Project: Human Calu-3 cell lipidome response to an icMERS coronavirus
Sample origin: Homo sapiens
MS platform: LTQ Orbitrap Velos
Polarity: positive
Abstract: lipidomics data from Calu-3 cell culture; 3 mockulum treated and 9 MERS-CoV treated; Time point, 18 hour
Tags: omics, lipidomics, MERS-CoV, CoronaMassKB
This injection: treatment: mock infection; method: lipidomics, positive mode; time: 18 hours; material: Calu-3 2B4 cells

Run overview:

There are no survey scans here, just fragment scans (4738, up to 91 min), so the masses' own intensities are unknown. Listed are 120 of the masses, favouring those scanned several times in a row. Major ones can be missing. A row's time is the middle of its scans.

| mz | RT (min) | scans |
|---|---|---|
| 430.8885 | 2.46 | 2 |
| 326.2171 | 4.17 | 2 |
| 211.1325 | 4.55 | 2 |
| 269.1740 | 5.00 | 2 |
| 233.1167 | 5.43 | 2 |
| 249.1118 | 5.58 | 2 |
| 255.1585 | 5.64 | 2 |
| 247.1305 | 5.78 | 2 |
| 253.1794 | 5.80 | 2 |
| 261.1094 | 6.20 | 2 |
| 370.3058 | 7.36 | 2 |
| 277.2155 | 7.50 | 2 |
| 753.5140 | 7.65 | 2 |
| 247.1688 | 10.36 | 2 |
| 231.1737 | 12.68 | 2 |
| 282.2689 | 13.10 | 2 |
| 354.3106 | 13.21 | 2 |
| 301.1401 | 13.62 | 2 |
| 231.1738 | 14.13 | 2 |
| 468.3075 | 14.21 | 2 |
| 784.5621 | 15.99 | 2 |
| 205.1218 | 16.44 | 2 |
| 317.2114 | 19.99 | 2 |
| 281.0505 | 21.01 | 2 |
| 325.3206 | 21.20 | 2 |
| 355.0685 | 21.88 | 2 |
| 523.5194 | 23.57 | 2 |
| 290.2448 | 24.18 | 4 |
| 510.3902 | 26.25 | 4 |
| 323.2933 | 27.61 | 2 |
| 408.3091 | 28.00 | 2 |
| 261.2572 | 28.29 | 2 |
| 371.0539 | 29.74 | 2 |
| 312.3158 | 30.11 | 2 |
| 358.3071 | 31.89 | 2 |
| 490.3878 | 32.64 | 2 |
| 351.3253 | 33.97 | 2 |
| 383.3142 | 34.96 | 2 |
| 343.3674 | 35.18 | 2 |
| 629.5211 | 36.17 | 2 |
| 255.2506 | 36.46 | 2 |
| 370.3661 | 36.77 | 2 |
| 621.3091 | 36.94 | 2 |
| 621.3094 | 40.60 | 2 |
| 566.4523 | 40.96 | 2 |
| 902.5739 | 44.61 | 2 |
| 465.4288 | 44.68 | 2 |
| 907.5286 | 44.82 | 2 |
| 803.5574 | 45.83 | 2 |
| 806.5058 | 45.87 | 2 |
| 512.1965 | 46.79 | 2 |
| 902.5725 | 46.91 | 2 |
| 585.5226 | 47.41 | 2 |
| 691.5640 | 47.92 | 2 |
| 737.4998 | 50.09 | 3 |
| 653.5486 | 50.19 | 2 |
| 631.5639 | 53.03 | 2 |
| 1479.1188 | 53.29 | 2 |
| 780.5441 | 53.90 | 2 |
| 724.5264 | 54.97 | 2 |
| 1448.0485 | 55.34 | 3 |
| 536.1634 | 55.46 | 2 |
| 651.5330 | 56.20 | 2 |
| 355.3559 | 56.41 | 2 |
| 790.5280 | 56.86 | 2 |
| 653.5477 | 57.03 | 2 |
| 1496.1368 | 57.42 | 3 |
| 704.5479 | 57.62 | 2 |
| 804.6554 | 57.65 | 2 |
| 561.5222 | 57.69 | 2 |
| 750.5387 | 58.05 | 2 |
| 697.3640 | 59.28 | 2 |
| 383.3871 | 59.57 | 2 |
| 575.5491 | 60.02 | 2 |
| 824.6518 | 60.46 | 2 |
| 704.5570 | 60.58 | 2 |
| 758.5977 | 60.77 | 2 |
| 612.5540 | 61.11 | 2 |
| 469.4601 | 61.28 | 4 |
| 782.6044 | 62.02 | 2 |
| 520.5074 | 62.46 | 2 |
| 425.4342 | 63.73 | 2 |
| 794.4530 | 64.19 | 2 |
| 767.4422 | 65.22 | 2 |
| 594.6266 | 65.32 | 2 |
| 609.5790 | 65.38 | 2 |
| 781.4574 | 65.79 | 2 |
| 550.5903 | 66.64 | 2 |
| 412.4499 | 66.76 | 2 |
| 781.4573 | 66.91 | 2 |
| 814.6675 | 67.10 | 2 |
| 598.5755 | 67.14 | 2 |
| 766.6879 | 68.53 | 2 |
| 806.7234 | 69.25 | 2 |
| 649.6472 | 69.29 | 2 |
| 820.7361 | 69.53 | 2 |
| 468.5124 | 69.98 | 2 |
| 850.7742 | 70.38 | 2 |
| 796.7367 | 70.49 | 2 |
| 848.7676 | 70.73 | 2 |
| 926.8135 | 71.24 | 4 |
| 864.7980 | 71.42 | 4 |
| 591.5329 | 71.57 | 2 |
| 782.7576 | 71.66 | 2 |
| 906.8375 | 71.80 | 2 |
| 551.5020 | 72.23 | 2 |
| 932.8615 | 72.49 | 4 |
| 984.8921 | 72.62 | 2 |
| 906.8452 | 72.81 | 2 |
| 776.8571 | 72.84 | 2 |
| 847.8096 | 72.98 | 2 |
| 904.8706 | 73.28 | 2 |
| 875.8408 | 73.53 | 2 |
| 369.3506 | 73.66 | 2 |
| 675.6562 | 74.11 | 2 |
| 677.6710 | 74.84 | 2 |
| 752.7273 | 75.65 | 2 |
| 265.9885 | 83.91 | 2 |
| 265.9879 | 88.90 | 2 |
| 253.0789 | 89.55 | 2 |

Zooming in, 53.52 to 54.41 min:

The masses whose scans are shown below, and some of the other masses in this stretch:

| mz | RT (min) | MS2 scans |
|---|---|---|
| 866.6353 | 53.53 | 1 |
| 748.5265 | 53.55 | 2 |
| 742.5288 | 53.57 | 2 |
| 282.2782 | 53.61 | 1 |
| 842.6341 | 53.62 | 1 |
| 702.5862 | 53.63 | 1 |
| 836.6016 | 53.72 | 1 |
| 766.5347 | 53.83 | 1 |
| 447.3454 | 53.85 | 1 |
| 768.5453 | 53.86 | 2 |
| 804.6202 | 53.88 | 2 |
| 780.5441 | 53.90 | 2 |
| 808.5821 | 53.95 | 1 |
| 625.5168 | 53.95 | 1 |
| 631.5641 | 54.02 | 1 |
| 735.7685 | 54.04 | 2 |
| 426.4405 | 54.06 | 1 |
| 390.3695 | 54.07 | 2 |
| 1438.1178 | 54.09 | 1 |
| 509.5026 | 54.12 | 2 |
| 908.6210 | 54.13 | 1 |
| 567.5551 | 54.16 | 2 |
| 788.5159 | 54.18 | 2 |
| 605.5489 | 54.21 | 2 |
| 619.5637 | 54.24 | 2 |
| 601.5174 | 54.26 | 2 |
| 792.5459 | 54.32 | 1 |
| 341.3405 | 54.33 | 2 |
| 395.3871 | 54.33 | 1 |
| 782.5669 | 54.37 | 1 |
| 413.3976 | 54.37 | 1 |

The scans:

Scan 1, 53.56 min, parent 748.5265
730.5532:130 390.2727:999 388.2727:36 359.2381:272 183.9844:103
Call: Ion formula probably C43H75NO7P+. This scan alone may not settle the call.

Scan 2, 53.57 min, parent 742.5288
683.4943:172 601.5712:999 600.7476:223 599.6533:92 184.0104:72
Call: Ion formula probably C41H75NO8P+. What was isolated is the M+2 isotope of that ion.

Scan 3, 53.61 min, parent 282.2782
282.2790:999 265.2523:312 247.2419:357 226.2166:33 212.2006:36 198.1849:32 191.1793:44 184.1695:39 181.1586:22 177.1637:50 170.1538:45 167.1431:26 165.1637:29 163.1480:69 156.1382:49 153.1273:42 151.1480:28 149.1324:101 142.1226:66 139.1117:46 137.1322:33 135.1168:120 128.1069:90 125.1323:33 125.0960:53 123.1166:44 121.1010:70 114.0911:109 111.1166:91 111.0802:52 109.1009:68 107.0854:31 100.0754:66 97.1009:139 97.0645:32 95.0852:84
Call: Tentatively the lipid FA 18:1 amide (C18H35NO, [M+H]+).
Annotated peaks: 282.2790: C18H36NO+ (precursor) | 265.2523: C18H33O+ loss of NH3 | 247.2419: C18H31+ loss of H2O + NH3 | 226.2166: C14H28NO+ loss of C4H8 | 212.2006: C13H26NO+ loss of C5H10 | 198.1849: C12H24NO+ loss of C6H12 | 184.1695: C11H22NO+ loss of C7H14 | 181.1586: C12H21O+ | 170.1538: C10H20NO+ | 167.1431: C11H19O+ | 165.1637: C12H21+ | 156.1382: C9H18NO+ | 153.1273: C10H17O+ | 151.1480: C11H19+ | 149.1324: C11H17+ | 142.1226: C8H16NO+ | 139.1117: C9H15O+ | 137.1322: C10H17+ | 135.1168: C10H15+ | 128.1069: C7H14NO+ | 125.1323: C9H17+ | 125.0960: C8H13O+ | 123.1166: C9H15+ | 121.1010: C9H13+ | 114.0911: C6H12NO+ | 111.1166: C8H15+ | 111.0802: C7H11O+ | 109.1009: C8H13+ | 107.0854: C8H11+ | 100.0754: C5H10NO+ | 97.1009: C7H13+ | 97.0645: C6H9O+ | 95.0852: C7H11+

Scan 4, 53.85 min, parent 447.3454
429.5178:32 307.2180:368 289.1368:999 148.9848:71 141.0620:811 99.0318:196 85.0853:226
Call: Ion formula probably C28H47O4+. This scan alone may not settle the call. Some main peaks are unassigned, so the spectrum may be mixed.

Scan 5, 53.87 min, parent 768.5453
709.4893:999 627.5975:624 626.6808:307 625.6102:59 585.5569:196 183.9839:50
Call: Ion formula probably C41H80NNaO8P+. This scan alone may not settle the call. Some main peaks are unassigned, so the spectrum may be mixed.

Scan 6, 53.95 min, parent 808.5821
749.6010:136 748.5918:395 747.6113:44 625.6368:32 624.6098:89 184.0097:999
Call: Ion formula probably C46H83NO8P+. This scan alone may not settle the call.

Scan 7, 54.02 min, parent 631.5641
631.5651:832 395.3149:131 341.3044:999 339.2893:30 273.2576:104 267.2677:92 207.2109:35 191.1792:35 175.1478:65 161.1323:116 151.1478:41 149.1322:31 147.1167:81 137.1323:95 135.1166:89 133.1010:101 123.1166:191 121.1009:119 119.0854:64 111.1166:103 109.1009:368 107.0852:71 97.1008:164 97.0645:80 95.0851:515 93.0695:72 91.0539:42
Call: C41H75O4+; most likely C41H76O5 as [M+H-H2O]+. No structure assigned. Likely class: Glycerolipids.
Annotated peaks: 631.5651: C41H75O4+ (precursor) | 395.3149: C24H43O4+ | 341.3044: C21H41O3+ | 273.2576: C20H33+ | 267.2677: C18H35O+ | 175.1478: C13H19+ | 161.1323: C12H17+ | 151.1478: C11H19+ | 147.1167: C11H15+ | 137.1323: C10H17+ | 135.1166: C10H15+ | 133.1010: C10H13+ | 123.1166: C9H15+ | 121.1009: C9H13+ | 119.0854: C9H11+ | 111.1166: C8H15+ | 109.1009: C8H13+ | 107.0852: C8H11+ | 97.1008: C7H13+ | 97.0645: C6H9O+ | 95.0851: C7H11+ | 93.0695: C7H9+ | 91.0539: C7H7+

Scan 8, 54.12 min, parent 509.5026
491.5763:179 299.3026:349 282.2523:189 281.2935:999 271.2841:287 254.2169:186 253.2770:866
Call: C32H65N2O2+; most likely C32H64N2O2 as [M+H]+. No structure assigned. Likely class: Fatty Acyls. This scan alone may not settle the call.
Annotated peaks: 281.2935: C18H37N2+
Chance of each structure for C32H64N2O2 [M+H]+: N-[2-(tetradecanoylamino)ethyl]hexadecanamide, CCCCCCCCCCCCCCCC(=O)NCCNC(=O)CCCCCCCCCCCCC, p=45% | something else, p=55%

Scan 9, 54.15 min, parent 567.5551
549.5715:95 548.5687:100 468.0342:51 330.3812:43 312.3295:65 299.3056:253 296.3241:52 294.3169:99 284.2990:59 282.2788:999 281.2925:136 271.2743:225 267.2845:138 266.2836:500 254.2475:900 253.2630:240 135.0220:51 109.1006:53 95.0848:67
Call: Likely inorganic or metal-containing ion. This scan alone may not settle the call.

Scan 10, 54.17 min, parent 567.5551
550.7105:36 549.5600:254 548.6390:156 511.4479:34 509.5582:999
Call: Likely inorganic or metal-containing ion.

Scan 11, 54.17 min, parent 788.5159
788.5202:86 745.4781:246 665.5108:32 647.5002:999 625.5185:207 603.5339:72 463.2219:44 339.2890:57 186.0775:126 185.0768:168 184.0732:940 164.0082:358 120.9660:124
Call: Ion formula probably C43H76NNaO8P+. Likely class: Glycerophospholipids.
Annotated peaks: 788.5202: C43H76NNaO8P+ (precursor) | 745.4781: C41H71NaO8P+ loss of C2H5N | 647.5002: C41H68NaO4+ | 339.2890: C21H39O3+ | 164.0082: C2H8NNaO4P+

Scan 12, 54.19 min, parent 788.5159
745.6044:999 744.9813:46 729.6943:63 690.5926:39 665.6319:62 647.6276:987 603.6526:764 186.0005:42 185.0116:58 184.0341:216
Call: Ion formula probably C43H76NNaO8P+. This scan alone may not settle the call. Some main peaks are unassigned, so the spectrum may be mixed.

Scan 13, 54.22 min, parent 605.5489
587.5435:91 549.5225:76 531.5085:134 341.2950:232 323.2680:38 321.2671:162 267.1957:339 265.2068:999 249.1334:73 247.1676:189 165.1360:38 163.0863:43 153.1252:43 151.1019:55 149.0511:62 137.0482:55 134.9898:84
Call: The ion is C39H73O4+. This scan alone may not settle the call.

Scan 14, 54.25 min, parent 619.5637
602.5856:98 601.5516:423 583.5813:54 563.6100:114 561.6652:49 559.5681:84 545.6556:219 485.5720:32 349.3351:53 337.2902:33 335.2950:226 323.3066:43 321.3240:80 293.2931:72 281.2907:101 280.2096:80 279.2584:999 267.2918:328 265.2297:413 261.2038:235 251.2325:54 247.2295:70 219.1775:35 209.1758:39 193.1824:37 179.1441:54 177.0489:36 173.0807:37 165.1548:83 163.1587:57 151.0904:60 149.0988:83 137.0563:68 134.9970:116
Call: The ion is C40H75O4+. This scan alone may not settle the call. Some main peaks are unassigned, so the spectrum may be mixed.

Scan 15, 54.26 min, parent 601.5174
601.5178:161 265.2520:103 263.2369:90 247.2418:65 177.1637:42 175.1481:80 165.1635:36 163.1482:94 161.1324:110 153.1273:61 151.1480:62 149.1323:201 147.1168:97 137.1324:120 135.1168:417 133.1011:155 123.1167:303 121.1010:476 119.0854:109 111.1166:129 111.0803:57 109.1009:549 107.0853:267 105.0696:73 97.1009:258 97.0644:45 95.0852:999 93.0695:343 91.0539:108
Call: C39H69O4+; most likely C39H70O5 as [M+H-H2O]+. No structure assigned.
Annotated peaks: 601.5178: C39H69O4+ (precursor) | 265.2520: C18H33O+ | 263.2369: C18H31O+ | 247.2418: C18H31+ | 177.1637: C13H21+ | 175.1481: C13H19+ | 163.1482: C12H19+ | 161.1324: C12H17+ | 153.1273: C10H17O+ | 151.1480: C11H19+ | 149.1323: C11H17+ | 147.1168: C11H15+ | 137.1324: C10H17+ | 135.1168: C10H15+ | 133.1011: C10H13+ | 123.1167: C9H15+ | 121.1010: C9H13+ | 119.0854: C9H11+ | 111.1166: C8H15+ | 111.0803: C7H11O+ | 109.1009: C8H13+ | 107.0853: C8H11+ | 105.0696: C8H9+ | 97.1009: C7H13+ | 97.0644: C6H9O+ | 95.0852: C7H11+ | 93.0695: C7H9+ | 91.0539: C7H7+

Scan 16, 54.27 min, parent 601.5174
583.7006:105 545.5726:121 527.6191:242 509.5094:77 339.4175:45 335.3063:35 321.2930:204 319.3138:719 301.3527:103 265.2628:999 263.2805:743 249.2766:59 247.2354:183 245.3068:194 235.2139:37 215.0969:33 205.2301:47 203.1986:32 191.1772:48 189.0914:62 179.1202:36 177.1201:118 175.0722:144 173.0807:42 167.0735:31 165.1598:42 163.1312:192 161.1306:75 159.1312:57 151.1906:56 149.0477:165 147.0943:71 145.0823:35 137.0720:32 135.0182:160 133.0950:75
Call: Ion formula probably C39H69O4+. Some main peaks are unassigned, so the spectrum may be mixed.

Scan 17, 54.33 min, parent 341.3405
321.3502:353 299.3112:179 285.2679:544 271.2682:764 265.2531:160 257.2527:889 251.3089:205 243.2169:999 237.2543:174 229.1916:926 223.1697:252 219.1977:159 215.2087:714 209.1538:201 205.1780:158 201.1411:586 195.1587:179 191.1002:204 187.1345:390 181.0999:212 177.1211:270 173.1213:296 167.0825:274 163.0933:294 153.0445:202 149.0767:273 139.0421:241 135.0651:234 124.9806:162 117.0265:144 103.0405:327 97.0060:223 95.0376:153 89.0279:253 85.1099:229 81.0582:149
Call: The ion is C22H45O2+. This scan alone may not settle the call. Some main peaks are unassigned, so the spectrum may be mixed.

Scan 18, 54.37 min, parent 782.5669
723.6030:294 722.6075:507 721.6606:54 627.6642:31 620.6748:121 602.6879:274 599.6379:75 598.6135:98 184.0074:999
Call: Ion formula probably C44H81NO8P+.

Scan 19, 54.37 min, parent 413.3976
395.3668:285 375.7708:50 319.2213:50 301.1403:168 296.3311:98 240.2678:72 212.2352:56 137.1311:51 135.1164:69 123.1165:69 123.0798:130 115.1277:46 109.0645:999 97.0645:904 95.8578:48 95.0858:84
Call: C26H53O3+; most likely C26H52O3 as [M+H]+. No structure assigned.
Annotated peaks: 135.1164: C10H15+ | 123.1165: C9H15+ | 123.0798: C8H11O+ | 109.0645: C7H9O+ | 97.0645: C6H9O+ | 95.0858: C7H11+

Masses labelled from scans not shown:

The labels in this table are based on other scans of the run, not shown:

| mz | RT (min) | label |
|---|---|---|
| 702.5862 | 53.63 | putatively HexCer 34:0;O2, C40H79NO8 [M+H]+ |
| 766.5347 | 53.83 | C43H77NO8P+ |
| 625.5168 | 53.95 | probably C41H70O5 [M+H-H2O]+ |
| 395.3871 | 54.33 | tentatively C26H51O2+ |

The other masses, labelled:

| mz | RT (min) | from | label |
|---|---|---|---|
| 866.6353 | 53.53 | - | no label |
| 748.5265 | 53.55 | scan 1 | tentatively C43H75NO7P+ |
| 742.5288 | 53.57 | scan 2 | perhaps an isotope peak of C41H75NO8P+ |
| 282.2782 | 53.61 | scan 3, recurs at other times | tentatively FA 18:1 amide, C18H35NO [M+H]+, usually a lab contaminant (perhaps background, or a peak's tail) |
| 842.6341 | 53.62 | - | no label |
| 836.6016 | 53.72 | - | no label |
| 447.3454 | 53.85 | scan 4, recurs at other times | tentatively C28H47O4+ (the spectrum may be mixed) (perhaps background, or a peak's tail) |
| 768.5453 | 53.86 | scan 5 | tentatively C41H80NNaO8P+ (the spectrum may be mixed) |
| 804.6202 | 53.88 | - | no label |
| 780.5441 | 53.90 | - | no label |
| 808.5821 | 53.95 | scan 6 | tentatively C46H83NO8P+ |
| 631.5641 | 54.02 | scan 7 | probably C41H76O5 [M+H-H2O]+ |
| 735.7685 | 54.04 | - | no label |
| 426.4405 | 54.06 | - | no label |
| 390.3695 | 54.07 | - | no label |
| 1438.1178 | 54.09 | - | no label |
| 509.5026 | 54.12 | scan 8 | probably C32H64N2O2 [M+H]+ |
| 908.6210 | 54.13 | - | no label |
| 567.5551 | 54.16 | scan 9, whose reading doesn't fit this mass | no label |
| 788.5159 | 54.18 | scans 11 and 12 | tentatively C43H76NNaO8P+ |
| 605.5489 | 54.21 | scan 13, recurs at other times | probably C39H73O4+ (perhaps background, or a peak's tail) |
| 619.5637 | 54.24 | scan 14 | probably C40H75O4+ (the spectrum may be mixed) |
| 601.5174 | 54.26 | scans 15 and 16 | probably C39H70O5 [M+H-H2O]+ |
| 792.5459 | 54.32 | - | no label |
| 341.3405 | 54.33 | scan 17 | probably C22H45O2+ (the spectrum may be mixed) |
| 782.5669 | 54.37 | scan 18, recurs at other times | tentatively C44H81NO8P+ (perhaps background, or a peak's tail) |
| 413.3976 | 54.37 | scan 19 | probably C26H52O3 [M+H]+ |